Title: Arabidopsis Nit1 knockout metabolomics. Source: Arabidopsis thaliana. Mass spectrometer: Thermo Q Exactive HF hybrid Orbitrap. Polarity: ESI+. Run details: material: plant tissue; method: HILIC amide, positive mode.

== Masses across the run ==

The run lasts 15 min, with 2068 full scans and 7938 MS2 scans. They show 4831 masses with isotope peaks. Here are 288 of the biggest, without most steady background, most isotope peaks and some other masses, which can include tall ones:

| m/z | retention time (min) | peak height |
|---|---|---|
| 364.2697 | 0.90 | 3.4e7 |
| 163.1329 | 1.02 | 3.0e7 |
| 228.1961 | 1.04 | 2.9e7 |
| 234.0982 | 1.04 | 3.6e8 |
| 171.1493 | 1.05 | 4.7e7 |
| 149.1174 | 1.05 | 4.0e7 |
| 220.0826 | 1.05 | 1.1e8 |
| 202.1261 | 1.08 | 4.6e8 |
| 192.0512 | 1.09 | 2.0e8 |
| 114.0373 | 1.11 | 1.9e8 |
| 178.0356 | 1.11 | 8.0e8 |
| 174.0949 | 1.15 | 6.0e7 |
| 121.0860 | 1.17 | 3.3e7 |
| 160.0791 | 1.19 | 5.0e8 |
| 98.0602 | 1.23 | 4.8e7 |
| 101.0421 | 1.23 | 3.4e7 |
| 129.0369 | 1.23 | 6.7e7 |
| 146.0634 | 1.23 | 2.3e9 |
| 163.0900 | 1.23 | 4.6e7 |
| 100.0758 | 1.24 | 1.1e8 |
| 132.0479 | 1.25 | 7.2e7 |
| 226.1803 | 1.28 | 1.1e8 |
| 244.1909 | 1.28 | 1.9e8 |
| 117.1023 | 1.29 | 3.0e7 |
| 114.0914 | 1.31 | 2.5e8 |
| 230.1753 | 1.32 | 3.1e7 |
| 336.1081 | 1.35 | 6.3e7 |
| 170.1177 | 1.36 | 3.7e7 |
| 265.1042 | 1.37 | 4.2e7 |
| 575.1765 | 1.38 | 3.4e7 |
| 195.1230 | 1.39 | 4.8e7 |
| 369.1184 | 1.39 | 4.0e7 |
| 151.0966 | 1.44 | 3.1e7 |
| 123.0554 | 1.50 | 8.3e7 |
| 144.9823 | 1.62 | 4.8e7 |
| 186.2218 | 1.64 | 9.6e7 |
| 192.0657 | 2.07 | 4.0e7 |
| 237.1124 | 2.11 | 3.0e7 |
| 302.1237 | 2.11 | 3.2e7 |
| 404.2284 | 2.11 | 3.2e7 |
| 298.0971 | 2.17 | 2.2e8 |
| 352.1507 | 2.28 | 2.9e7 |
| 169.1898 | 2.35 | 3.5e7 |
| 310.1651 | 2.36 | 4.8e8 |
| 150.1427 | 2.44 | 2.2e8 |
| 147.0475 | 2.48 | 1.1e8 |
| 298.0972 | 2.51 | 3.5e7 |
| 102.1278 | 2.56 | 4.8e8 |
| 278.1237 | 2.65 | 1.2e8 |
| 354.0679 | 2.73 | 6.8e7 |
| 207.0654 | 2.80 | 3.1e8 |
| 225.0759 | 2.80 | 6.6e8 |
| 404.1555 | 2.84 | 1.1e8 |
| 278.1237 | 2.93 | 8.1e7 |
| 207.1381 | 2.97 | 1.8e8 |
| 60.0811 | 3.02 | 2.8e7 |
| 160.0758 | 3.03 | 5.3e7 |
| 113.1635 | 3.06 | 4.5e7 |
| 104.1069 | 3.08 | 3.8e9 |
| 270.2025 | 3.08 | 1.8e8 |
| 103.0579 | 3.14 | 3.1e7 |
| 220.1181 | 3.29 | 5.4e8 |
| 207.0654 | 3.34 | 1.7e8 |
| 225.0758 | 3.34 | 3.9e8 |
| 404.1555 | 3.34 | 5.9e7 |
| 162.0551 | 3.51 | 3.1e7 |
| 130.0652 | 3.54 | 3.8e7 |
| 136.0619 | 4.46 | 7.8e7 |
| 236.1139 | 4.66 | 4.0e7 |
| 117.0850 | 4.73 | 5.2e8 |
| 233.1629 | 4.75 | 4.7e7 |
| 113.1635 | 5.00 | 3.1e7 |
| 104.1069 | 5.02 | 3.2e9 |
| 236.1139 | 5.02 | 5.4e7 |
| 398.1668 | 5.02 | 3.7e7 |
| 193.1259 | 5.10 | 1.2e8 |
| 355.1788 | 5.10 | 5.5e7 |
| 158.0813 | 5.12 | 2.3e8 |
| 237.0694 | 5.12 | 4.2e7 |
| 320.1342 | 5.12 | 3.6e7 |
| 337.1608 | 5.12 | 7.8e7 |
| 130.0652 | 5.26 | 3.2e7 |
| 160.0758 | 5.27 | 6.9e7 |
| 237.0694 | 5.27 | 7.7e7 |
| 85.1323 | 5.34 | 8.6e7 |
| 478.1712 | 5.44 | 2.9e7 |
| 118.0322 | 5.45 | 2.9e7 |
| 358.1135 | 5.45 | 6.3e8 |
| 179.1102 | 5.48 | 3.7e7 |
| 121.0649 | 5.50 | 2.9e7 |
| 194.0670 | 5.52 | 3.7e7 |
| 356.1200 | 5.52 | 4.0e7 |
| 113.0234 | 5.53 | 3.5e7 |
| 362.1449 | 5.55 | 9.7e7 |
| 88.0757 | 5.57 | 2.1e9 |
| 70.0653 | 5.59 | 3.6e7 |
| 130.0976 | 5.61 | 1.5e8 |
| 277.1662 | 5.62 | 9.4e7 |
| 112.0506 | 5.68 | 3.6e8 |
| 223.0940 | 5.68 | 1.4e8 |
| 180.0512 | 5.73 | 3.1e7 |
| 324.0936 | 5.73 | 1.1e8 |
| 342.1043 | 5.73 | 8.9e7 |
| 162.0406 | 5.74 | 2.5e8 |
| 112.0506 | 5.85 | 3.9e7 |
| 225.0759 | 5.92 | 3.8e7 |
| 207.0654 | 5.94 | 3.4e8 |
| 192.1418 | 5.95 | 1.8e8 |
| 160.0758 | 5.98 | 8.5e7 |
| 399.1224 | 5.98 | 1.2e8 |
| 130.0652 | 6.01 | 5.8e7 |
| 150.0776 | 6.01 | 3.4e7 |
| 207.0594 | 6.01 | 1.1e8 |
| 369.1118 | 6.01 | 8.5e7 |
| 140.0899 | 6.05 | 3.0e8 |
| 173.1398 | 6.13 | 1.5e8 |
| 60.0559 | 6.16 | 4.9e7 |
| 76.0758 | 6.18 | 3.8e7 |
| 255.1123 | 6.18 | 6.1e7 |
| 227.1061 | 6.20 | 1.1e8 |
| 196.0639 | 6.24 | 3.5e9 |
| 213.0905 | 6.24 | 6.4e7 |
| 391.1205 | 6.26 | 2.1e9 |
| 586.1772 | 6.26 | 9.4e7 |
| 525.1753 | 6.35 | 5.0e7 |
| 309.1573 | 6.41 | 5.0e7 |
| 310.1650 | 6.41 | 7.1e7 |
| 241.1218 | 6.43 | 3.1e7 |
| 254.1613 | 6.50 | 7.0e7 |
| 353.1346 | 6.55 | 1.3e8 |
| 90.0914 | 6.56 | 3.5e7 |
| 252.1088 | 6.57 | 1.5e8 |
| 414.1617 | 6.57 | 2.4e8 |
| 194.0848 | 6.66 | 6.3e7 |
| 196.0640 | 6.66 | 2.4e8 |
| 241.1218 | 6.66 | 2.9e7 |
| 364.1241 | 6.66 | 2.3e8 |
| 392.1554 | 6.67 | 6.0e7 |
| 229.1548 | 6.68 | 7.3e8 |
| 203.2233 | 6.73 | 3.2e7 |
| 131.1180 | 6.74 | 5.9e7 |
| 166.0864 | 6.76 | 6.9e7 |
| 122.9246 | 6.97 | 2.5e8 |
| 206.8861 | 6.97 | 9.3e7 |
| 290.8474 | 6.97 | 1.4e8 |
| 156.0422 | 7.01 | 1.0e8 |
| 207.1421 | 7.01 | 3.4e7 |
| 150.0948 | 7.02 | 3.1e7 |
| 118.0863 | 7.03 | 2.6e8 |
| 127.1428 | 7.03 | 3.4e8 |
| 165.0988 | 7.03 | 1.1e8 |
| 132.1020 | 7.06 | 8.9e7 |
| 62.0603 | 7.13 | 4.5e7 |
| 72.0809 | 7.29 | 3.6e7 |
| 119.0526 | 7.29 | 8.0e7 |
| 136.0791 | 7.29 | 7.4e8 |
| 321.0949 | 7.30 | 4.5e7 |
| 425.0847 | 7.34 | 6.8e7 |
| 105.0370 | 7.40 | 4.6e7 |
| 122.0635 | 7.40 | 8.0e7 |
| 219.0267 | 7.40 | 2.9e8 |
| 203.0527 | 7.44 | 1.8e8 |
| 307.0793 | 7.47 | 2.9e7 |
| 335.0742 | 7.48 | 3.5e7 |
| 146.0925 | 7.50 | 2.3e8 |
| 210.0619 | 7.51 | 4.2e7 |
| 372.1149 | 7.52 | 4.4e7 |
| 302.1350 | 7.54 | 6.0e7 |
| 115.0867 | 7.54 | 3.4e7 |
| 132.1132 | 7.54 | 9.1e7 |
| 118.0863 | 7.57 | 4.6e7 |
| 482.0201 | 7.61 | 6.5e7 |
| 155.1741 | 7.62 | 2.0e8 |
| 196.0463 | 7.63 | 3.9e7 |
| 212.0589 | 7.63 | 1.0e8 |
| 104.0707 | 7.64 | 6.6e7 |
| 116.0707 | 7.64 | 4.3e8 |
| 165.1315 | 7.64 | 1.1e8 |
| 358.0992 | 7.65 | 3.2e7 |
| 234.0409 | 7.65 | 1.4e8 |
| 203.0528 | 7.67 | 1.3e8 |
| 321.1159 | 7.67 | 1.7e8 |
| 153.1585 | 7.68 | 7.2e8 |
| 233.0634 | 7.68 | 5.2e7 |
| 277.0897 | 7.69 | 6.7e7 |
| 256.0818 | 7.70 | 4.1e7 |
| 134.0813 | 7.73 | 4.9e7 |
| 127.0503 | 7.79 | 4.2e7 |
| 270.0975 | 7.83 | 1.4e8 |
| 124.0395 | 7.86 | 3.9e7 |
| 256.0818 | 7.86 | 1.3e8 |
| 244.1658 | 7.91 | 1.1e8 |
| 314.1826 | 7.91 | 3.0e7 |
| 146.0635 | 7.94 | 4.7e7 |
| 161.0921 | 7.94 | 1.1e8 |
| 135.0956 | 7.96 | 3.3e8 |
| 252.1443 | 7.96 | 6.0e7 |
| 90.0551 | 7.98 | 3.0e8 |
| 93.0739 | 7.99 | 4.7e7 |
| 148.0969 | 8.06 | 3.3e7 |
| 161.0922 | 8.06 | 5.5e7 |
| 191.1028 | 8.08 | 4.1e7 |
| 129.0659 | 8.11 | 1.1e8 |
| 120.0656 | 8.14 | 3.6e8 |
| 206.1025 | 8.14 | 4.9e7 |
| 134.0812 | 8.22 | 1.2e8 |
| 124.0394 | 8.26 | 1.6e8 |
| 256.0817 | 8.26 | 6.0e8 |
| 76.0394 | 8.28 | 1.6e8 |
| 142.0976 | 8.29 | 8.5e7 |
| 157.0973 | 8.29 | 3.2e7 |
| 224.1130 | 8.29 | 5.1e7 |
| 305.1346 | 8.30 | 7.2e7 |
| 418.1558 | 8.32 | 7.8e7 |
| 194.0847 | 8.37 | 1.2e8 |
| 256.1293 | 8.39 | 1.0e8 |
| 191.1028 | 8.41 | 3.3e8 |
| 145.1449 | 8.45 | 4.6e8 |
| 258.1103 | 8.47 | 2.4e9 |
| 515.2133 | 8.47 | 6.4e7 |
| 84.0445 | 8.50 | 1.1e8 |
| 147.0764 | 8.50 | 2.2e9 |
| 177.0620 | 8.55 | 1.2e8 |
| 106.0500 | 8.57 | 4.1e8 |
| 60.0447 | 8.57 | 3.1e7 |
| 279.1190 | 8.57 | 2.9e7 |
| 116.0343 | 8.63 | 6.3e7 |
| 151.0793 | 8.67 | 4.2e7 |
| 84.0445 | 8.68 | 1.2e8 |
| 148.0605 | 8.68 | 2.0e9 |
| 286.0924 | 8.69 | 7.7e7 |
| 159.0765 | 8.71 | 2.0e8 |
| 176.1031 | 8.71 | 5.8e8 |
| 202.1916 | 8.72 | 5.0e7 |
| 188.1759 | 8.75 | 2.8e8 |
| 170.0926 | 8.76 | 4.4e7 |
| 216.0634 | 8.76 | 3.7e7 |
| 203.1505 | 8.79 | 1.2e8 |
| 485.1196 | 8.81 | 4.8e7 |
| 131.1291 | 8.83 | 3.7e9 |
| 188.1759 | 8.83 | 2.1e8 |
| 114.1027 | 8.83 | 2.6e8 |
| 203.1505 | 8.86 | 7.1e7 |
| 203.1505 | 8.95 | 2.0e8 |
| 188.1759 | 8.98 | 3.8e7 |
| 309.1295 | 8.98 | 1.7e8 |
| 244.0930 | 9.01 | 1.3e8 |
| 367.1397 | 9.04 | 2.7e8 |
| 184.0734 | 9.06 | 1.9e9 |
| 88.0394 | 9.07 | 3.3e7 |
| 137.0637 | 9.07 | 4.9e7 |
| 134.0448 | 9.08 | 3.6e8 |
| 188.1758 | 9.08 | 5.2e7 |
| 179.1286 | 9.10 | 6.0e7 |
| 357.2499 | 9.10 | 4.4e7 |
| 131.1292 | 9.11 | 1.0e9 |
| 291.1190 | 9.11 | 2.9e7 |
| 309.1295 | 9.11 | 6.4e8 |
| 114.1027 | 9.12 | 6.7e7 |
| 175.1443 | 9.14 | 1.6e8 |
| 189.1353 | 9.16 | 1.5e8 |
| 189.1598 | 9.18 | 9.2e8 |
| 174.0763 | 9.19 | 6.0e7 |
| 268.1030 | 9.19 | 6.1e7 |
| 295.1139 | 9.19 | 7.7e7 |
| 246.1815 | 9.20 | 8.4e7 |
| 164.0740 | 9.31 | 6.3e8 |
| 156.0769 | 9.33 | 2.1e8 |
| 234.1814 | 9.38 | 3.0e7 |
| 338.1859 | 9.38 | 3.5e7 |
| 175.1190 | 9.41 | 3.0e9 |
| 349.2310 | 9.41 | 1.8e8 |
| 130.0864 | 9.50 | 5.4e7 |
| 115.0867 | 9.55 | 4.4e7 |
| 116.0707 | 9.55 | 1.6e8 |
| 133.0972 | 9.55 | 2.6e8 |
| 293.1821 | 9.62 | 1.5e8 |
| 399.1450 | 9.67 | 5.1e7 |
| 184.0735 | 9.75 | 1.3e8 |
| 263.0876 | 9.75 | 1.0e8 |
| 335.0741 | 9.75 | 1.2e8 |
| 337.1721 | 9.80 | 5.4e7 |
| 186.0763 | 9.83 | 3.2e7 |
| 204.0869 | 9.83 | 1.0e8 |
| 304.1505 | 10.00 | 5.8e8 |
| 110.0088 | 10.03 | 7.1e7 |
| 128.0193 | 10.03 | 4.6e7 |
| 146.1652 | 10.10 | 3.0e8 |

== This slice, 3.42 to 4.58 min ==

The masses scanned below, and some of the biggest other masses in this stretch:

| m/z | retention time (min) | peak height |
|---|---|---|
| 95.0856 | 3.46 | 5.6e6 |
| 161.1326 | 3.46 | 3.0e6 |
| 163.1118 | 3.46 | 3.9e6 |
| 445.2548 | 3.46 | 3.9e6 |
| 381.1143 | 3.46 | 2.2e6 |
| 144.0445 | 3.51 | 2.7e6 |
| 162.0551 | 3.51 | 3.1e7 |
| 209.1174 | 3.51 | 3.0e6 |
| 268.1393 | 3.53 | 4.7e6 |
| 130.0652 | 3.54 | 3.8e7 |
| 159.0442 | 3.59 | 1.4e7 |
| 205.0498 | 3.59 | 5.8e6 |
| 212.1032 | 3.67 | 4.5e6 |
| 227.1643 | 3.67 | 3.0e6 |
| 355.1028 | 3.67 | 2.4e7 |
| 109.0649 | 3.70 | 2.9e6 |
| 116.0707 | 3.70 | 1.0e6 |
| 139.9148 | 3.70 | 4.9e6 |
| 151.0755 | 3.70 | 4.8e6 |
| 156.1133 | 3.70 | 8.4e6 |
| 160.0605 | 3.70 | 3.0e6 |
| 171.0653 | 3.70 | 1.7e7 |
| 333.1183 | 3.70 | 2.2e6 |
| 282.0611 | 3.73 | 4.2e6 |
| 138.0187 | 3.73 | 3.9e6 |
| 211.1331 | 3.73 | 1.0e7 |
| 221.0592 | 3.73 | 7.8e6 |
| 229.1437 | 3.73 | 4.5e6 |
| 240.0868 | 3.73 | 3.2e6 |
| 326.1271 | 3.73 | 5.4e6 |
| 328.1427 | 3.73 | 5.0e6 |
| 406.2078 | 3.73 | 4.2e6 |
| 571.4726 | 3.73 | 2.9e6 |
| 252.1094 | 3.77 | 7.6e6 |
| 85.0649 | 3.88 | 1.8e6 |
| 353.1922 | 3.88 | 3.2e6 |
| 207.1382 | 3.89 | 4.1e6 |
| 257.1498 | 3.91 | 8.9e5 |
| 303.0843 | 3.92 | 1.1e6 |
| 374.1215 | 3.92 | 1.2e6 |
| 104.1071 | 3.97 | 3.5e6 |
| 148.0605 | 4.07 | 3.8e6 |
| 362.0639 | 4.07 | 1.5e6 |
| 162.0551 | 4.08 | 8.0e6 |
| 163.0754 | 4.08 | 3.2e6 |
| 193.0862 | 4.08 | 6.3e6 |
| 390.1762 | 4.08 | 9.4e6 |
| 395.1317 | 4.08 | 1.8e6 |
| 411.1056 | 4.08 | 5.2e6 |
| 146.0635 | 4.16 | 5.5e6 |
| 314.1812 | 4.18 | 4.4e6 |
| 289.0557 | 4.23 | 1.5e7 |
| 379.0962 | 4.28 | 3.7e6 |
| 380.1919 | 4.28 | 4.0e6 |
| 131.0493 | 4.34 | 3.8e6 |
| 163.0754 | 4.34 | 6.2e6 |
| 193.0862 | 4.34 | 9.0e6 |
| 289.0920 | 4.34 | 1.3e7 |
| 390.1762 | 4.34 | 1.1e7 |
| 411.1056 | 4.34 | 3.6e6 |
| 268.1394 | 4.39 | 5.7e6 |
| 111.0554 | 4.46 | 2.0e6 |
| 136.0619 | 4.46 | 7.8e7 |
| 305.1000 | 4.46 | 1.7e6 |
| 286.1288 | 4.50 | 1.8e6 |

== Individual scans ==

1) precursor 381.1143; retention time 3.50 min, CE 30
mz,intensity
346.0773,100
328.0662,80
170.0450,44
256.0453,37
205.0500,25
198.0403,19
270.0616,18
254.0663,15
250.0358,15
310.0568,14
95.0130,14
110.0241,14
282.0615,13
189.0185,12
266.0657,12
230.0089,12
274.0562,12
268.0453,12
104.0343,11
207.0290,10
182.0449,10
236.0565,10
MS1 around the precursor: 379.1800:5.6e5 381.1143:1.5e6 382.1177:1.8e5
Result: Likely formula C13H17NO11 ([M+NH4]+, ion C13H21N2O11+).
Peak assignments:
346.0773 C13H16NO10+
328.0662 C13H14NO9+
310.0568 C13H12NO8+
282.0615 C12H12NO7+
274.0562 C10H12NO8+
270.0616 C11H12NO7+
268.0453 C11H10NO7+
266.0657 C12H12NO6+
256.0453 C10H10NO7+
254.0663 C11H12NO6+
250.0358 C11H8NO6+
236.0565 C11H10NO5+
207.0290 C10H7O5+
205.0500 C11H9O4+
198.0403 C8H8NO5+
182.0449 C8H8NO4+
170.0450 C7H8NO4+
110.0241 C5H4NO2+
104.0343 C3H6NO3+
95.0130 C5H3O2+

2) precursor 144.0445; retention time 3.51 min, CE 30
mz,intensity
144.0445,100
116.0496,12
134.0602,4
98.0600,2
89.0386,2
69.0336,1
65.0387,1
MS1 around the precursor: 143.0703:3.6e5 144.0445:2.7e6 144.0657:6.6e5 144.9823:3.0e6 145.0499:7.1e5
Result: Neutral losses: CO to 116.0496. Low-mass fragments fit 116.0496 C8H6N+, 89.0386 C7H5+, 65.0387 C5H5+. No confident formula. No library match.

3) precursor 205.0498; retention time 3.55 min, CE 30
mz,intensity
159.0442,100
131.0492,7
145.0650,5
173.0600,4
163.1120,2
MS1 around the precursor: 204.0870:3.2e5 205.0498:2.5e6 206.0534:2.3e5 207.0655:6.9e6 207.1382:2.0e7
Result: Composition C11H9O4+; not identified further.
Peak assignments:
159.0442 C10H7O2+
131.0492 C9H7O+

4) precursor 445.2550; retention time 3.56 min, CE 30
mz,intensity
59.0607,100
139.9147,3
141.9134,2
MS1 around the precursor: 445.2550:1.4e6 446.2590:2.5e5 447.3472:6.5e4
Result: Composition C21H37N2O8+; not identified further. This ion alone may not settle the call.
Peak assignments:
59.0607 C2H7N2+

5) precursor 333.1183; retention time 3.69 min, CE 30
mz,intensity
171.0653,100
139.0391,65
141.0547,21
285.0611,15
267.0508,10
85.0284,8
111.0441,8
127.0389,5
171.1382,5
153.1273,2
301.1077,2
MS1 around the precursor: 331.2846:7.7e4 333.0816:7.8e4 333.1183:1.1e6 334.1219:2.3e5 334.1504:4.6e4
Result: Likely formula C14H20O9 ([M+H]+, ion C14H21O9+).
Peak assignments:
285.0611 C12H13O8+
267.0508 C12H11O7+
171.1382 C10H19O2+
171.0653 C8H11O4+
141.0547 C7H9O3+
139.0391 C7H7O3+
127.0389 C6H7O3+
111.0441 C6H7O2+
85.0284 C4H5O2+
Candidates for C14H20O9 [M+H]+, with the chance of each:
Koaburaside, COc1cc(OC2OC(CO)C(O)C(O)C2O)cc(OC)c1O 23%
Leonuriside A, COc1cc(O)cc(OC)c1OC1OC(CO)C(O)C(O)C1O 7%
COc1ccc(O)c(OC2OC(CO)C(O)C(O)C2O)c1OC 3%
COc1cc(OC2OC(CO)C(O)C(O)C2O)cc(O)c1OC 3%
none of these 64%

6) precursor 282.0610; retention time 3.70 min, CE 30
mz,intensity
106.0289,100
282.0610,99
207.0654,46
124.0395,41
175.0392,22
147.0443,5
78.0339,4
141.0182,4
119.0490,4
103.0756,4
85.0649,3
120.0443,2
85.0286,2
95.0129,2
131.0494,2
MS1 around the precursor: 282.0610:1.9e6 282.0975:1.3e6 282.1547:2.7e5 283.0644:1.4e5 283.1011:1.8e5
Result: Tentative composition C12H12NO7+.
Peak assignments:
282.0610 precursor
207.0654 C11H11O4+
175.0392 C10H7O3+
147.0443 C9H7O2+
141.0182 C6H5O4+
124.0395 C6H6NO2+
106.0289 C6H4NO+
78.0339 C5H4N+
Candidates for C12H11NO7 [M+H]+, with the chance of each:
O=C1OC(C(O)COC(=O)c2cccnc2)C(O)=C1O 17%
O=C1OC(C(O)CO)C(OC(=O)c2cccnc2)=C1O 14%
none of these 69%

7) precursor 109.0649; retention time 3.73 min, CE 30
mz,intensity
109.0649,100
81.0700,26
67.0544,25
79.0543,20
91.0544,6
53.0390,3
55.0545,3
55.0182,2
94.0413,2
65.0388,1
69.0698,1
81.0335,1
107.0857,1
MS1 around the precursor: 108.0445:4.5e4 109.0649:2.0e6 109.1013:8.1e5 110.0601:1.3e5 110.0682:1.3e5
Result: Composition C7H9O+; not identified further.
Peak assignments:
109.0649 precursor
91.0544 C7H7+
81.0700 C6H9+
79.0543 C6H7+
67.0544 C5H7+
65.0388 C5H5+
55.0545 C4H7+
55.0182 C3H3O+
53.0390 C4H5+

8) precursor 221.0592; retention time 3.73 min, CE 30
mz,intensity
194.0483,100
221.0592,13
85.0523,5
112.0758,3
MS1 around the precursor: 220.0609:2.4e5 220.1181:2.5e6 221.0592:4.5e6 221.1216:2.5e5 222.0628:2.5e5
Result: Likely formula C7H12N2O4S ([M+H]+, ion C7H13N2O4S+).
Peak assignments:
221.0592 precursor
194.0483 C6H12NO4S+
Candidates for C7H12N2O4S [M+H]+, with the chance of each:
N#CC1COCCN1CCS(=O)(=O)O (in silico) 16%
none of these 84%

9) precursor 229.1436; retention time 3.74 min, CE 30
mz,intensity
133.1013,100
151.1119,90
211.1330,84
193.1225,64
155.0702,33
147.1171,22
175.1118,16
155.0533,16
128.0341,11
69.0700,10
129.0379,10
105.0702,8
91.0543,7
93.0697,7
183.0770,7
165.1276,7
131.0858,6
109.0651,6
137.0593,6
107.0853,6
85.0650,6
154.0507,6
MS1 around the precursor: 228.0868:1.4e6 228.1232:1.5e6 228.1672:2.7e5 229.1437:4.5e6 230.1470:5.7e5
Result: Composition C12H21O4+; not identified further.
Peak assignments:
211.1330 C12H19O3+
193.1225 C12H17O2+
175.1118 C12H15O+
165.1276 C11H17O+
155.0702 C8H11O3+
151.1119 C10H15O+
147.1171 C11H15+
133.1013 C10H13+
131.0858 C10H11+
109.0651 C7H9O+
107.0853 C8H11+
105.0702 C8H9+
93.0697 C7H9+
91.0543 C7H7+
85.0650 C5H9O+
69.0700 C5H9+

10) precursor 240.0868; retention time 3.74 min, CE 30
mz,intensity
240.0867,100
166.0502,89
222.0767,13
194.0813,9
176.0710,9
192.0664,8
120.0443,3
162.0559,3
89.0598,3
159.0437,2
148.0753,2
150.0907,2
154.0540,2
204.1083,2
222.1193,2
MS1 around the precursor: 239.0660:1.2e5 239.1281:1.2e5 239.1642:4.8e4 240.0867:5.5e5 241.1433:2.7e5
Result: Likely formula C11H13NO5 ([M+H]+, ion C11H14NO5+).
Peak assignments:
240.0867 precursor
222.0767 C11H12NO4+
194.0813 C10H12NO3+
192.0664 C10H10NO3+
176.0710 C10H10NO2+
166.0502 C8H8NO3+

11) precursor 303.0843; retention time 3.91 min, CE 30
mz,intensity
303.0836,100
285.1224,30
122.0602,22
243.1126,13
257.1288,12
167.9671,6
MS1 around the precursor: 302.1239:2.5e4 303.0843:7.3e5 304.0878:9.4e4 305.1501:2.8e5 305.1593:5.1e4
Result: Composition C11H20KO7+; not identified further. This ion alone may not settle the call.

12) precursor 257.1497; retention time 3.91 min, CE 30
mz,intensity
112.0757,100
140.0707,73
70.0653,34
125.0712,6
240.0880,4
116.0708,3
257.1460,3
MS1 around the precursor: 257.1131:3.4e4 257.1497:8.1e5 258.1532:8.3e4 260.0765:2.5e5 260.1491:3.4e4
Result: Composition C12H21N2O4+; not identified further.
Peak assignments:
140.0707 C7H10NO2+
125.0712 C6H9N2O+
112.0757 C6H10NO+
70.0653 C4H8N+

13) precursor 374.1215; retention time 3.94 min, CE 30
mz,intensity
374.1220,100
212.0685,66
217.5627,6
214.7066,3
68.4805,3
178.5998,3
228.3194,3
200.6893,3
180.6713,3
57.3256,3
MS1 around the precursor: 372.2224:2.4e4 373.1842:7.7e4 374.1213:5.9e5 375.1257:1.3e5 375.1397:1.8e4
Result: Likely formula C14H25NO8 ([M+K]+, ion C14H25KNO8+). This ion alone may not settle the call.
Peak assignments:
374.1220 precursor
212.0685 C8H15KNO3+

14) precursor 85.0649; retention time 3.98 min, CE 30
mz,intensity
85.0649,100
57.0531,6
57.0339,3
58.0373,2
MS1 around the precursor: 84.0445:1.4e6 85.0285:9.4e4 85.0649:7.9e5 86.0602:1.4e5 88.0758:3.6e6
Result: Composition C5H9O+; not identified further. This scan alone may not settle the call.

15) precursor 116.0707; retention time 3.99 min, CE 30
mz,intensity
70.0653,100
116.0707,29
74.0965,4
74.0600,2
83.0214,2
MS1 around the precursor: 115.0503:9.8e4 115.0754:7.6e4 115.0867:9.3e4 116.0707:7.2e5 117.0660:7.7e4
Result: Likely formula C5H9NO2 ([M+H]+, ion C5H10NO2+). Class: Carboxylic acids and derivatives.
Peak assignments:
116.0707 precursor
70.0653 C4H8N+
Candidates for C5H9NO2 [M+H]+, with the chance of each:
Proline, O=C(O)C1CCCN1 41%
none of these 59%

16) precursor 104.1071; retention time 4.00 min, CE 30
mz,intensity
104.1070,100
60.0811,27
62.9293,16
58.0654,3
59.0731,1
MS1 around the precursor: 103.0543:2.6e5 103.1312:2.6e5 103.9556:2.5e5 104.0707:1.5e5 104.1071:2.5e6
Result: [M]+ of C5H14NO, probably Choline, C[N+](C)(C)CCO.
Peak assignments:
104.1070 precursor
60.0811 C3H10N+ protonated trimethylamine
58.0654 C3H8N+ dimethyliminium
Candidates for C5H14NO [M]+, with the chance of each:
Choline, C[N+](C)(C)CCO 81%
none of these 19%

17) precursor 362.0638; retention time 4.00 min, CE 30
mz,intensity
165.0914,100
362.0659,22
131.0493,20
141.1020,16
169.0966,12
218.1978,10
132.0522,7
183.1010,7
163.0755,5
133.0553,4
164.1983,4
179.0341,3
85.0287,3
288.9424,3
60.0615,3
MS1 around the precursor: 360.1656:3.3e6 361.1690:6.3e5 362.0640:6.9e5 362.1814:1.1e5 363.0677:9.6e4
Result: Low-mass fragments fit 165.0914 C10H13O2+, 141.1020 C7H13N2O+. No confident formula. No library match.

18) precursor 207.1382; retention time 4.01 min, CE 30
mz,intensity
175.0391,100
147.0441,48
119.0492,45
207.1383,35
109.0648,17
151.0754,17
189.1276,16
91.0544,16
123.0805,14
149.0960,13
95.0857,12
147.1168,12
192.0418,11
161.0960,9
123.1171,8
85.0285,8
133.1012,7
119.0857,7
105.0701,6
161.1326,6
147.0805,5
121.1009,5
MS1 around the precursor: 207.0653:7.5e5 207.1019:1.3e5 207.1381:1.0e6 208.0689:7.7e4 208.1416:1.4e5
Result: Composition C13H19O2+; not identified further.
Peak assignments:
207.1383 precursor
189.1276 C13H17O+
161.1326 C12H17+
161.0960 C11H13O+
151.0754 C9H11O2+
149.0960 C10H13O+
147.1168 C11H15+
147.0805 C10H11O+
133.1012 C10H13+
123.1171 C9H15+
123.0805 C8H11O+
121.1009 C9H13+
119.0857 C9H11+
119.0492 C8H7O+
109.0648 C7H9O+
105.0701 C8H9+
95.0857 C7H11+
91.0544 C7H7+
85.0285 C4H5O2+
Candidates for C13H18O2 [M+H]+, with the chance of each:
3,5,5-trimethyl-4-[(E)-3-oxobut-1-enyl]cyclohex-2-en-1-one, CC(=O)C=CC1C(C)=CC(=O)CC1(C)C 8%
4-Oxo-b-ionone, CC(=O)C=CC1=C(C)C(=O)CCC1(C)C 3%
none of these 89%

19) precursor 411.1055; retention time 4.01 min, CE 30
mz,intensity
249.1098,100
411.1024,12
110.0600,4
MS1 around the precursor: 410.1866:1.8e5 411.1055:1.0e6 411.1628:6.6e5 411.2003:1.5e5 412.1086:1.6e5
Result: Composition C17H24KO9+; not identified further. This ion alone may not settle the call.

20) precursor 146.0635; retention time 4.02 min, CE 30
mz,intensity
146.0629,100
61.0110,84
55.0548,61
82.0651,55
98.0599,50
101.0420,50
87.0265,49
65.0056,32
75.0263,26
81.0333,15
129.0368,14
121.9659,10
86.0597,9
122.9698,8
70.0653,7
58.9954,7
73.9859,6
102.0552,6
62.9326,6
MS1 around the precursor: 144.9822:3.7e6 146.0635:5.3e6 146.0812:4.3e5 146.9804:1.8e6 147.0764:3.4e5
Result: Likely formula C6H11NOS ([M+H]+, ion C6H12NOS+). Class: Sulfoxides.
Peak assignments:
146.0629 precursor
129.0368 C6H9OS+
101.0420 C5H9S+
98.0599 C5H8NO+
87.0265 C4H7S+
86.0597 C4H8NO+
82.0651 C5H8N+
81.0333 C5H5O+
75.0263 C3H7S+
70.0653 C4H8N+
65.0056 CH5OS+
61.0110 C2H5S+
58.9954 C2H3S+
55.0548 C4H7+
Candidates for C6H11NOS [M+H]+, with the chance of each:
5-methylsulfinylpentyl nitrile, C[S+]([O-])CCCCC#N 60%
none of these 40%

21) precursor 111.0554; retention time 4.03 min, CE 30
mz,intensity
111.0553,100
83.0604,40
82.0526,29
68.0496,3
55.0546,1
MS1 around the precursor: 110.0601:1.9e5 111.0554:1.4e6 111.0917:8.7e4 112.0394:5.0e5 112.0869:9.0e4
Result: [M+H]+ of C5H6N2O, probably Imidazole-4-acetaldehyde, O=CCc1c[nH]cn1.
Peak assignments:
111.0553 precursor
83.0604 C4H7N2+
68.0496 C4H6N+
Candidates for C5H6N2O [M+H]+, with the chance of each:
Imidazole-4-acetaldehyde, O=CCc1c[nH]cn1 74%
none of these 26%

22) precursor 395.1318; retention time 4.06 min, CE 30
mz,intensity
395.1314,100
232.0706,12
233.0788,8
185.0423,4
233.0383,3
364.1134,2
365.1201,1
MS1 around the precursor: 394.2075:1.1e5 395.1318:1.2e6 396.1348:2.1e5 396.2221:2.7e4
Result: Appears at about the same time as scan 19, and together they fit one molecule, C17H24O9, as [M+K]+ there and [M+Na]+ here. C17H24O9, seen as [M+Na]+. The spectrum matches Syringin, COc1cc(C=CCO)cc(OC)c1OC1OC(CO)C(O)C(O)C1O (MSI level 2). Isomers are not excluded.
Peak assignments:
395.1314 precursor
365.1201 C16H22NaO8+
364.1134 C16H21NaO8+•
233.0788 C11H14NaO4+
232.0706 C11H13NaO4+•
185.0423 C6H10NaO5+

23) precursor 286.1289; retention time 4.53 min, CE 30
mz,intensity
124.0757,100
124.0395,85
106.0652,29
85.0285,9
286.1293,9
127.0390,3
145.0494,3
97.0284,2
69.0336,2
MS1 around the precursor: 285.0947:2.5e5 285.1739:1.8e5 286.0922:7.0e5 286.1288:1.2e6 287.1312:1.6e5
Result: Likely formula C13H19NO6 ([M+H]+, ion C13H20NO6+).
Peak assignments:
286.1293 precursor
124.0757 C7H10NO+
124.0395 C6H6NO2+
106.0652 C7H8N+
85.0285 C4H5O2+
Candidates for C13H19NO6 [M+H]+, with the chance of each:
OCC1OC(OCCc2ccccn2)C(O)C(O)C1O (in silico) 19%
none of these 81%

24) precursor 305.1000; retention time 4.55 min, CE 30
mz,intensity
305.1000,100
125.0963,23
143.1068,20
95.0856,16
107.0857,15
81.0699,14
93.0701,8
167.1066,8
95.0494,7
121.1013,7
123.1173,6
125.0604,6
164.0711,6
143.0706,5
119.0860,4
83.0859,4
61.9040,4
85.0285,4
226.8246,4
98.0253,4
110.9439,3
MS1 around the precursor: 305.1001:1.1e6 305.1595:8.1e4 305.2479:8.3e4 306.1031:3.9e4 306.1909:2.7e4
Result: Likely formula C11H22O7 ([M+K]+, ion C11H22KO7+). This ion alone may not settle the call.
Peak assignments:
305.1000 precursor
167.1066 C10H15O2+
143.1068 C8H15O2+
143.0706 C7H11O3+
125.0963 C8H13O+
125.0604 C7H9O2+
123.1173 C9H15+
121.1013 C9H13+
119.0860 C9H11+
107.0857 C8H11+
95.0856 C7H11+
95.0494 C6H7O+
93.0701 C7H9+
85.0285 C4H5O2+
83.0859 C6H11+
81.0699 C6H9+

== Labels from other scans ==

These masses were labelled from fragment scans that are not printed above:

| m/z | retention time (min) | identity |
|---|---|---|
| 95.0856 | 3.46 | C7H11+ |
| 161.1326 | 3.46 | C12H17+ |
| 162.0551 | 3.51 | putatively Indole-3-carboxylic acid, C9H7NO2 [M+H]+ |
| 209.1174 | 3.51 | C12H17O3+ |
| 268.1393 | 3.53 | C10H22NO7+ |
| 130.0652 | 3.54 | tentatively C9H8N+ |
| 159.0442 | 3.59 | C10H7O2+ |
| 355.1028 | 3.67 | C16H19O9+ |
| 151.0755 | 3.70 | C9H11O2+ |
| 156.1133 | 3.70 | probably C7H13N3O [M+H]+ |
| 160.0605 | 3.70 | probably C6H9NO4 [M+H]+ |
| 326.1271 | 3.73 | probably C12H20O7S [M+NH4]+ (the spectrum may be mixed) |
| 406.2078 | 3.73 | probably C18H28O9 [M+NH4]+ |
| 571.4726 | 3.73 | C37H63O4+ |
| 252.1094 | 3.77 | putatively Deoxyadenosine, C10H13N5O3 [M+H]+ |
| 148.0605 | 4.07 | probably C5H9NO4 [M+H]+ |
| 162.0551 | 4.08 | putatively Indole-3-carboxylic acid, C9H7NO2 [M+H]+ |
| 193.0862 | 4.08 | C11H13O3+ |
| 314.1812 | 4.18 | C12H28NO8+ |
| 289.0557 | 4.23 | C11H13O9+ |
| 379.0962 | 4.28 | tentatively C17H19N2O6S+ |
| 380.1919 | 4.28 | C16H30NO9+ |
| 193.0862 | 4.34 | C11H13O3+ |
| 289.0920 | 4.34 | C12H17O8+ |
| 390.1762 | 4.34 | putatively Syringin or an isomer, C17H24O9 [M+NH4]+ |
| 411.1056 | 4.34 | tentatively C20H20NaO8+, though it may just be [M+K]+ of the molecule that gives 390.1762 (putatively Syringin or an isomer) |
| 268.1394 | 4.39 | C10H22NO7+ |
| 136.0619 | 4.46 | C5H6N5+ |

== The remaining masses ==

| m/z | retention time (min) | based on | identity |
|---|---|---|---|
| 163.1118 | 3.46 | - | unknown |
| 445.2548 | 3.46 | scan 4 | probably C21H37N2O8+ |
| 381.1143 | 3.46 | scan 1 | probably C13H17NO11 [M+NH4]+ |
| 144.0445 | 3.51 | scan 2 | unknown |
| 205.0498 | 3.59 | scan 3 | C11H9O4+ |
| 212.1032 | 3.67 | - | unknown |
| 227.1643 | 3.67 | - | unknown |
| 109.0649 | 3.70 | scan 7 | C7H9O+ |
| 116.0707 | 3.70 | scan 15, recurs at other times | probably C5H9NO2 [M+H]+ (perhaps background, or a peak's tail) |
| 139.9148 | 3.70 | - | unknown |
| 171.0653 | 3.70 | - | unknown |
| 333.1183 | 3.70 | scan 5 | probably C14H20O9 [M+H]+ |
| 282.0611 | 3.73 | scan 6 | tentatively C12H12NO7+ |
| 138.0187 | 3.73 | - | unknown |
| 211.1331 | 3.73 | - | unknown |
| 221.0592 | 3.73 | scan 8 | probably C7H12N2O4S [M+H]+ |
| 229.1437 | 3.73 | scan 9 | C12H21O4+ |
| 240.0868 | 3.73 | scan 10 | probably C11H13NO5 [M+H]+ |
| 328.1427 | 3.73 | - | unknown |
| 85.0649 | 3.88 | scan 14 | probably C5H9O+ |
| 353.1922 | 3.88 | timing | probably [M+NH4]+ of the molecule that gives 374.1215 (C14H25NO8) |
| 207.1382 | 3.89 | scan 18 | C13H19O2+ |
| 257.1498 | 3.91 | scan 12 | C12H21N2O4+ |
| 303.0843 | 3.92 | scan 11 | probably C11H20KO7+ |
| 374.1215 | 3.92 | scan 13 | probably C14H25NO8 [M+K]+ |
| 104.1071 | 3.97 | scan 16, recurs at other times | likely Choline, C5H14NO [M]+ (perhaps background, or a peak's tail) |
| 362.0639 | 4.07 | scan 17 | unknown |
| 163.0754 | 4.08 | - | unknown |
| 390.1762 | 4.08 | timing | probably [M+NH4]+ of the molecule that gives 395.1317 (putatively Syringin or an isomer) |
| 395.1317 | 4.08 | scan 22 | putatively Syringin or an isomer, C17H24O9 [M+Na]+ |
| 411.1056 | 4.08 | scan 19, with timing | probably [M+K]+ of the molecule that gives 395.1317 (putatively Syringin or an isomer) |
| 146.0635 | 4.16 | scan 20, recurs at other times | probably C6H11NOS [M+H]+ (perhaps background, or a peak's tail) |
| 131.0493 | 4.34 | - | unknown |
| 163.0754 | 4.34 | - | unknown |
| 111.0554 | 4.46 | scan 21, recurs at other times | likely Imidazole-4-acetaldehyde, C5H6N2O [M+H]+ (perhaps background, or a peak's tail) |
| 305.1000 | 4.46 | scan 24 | probably C11H22O7 [M+K]+ |
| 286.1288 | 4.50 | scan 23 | probably C13H19NO6 [M+H]+ |

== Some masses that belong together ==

- At 3.92 min, 2 masses probably come from one molecule, C14H25NO8: 374.1215 [M+K]+ and 353.1922 [M+NH4]+.
- At 4.08 min, 3 masses probably come from one molecule, putatively Syringin or an isomer (C17H24O9): 395.1317 [M+Na]+, 390.1762 [M+NH4]+ and 411.1056 [M+K]+.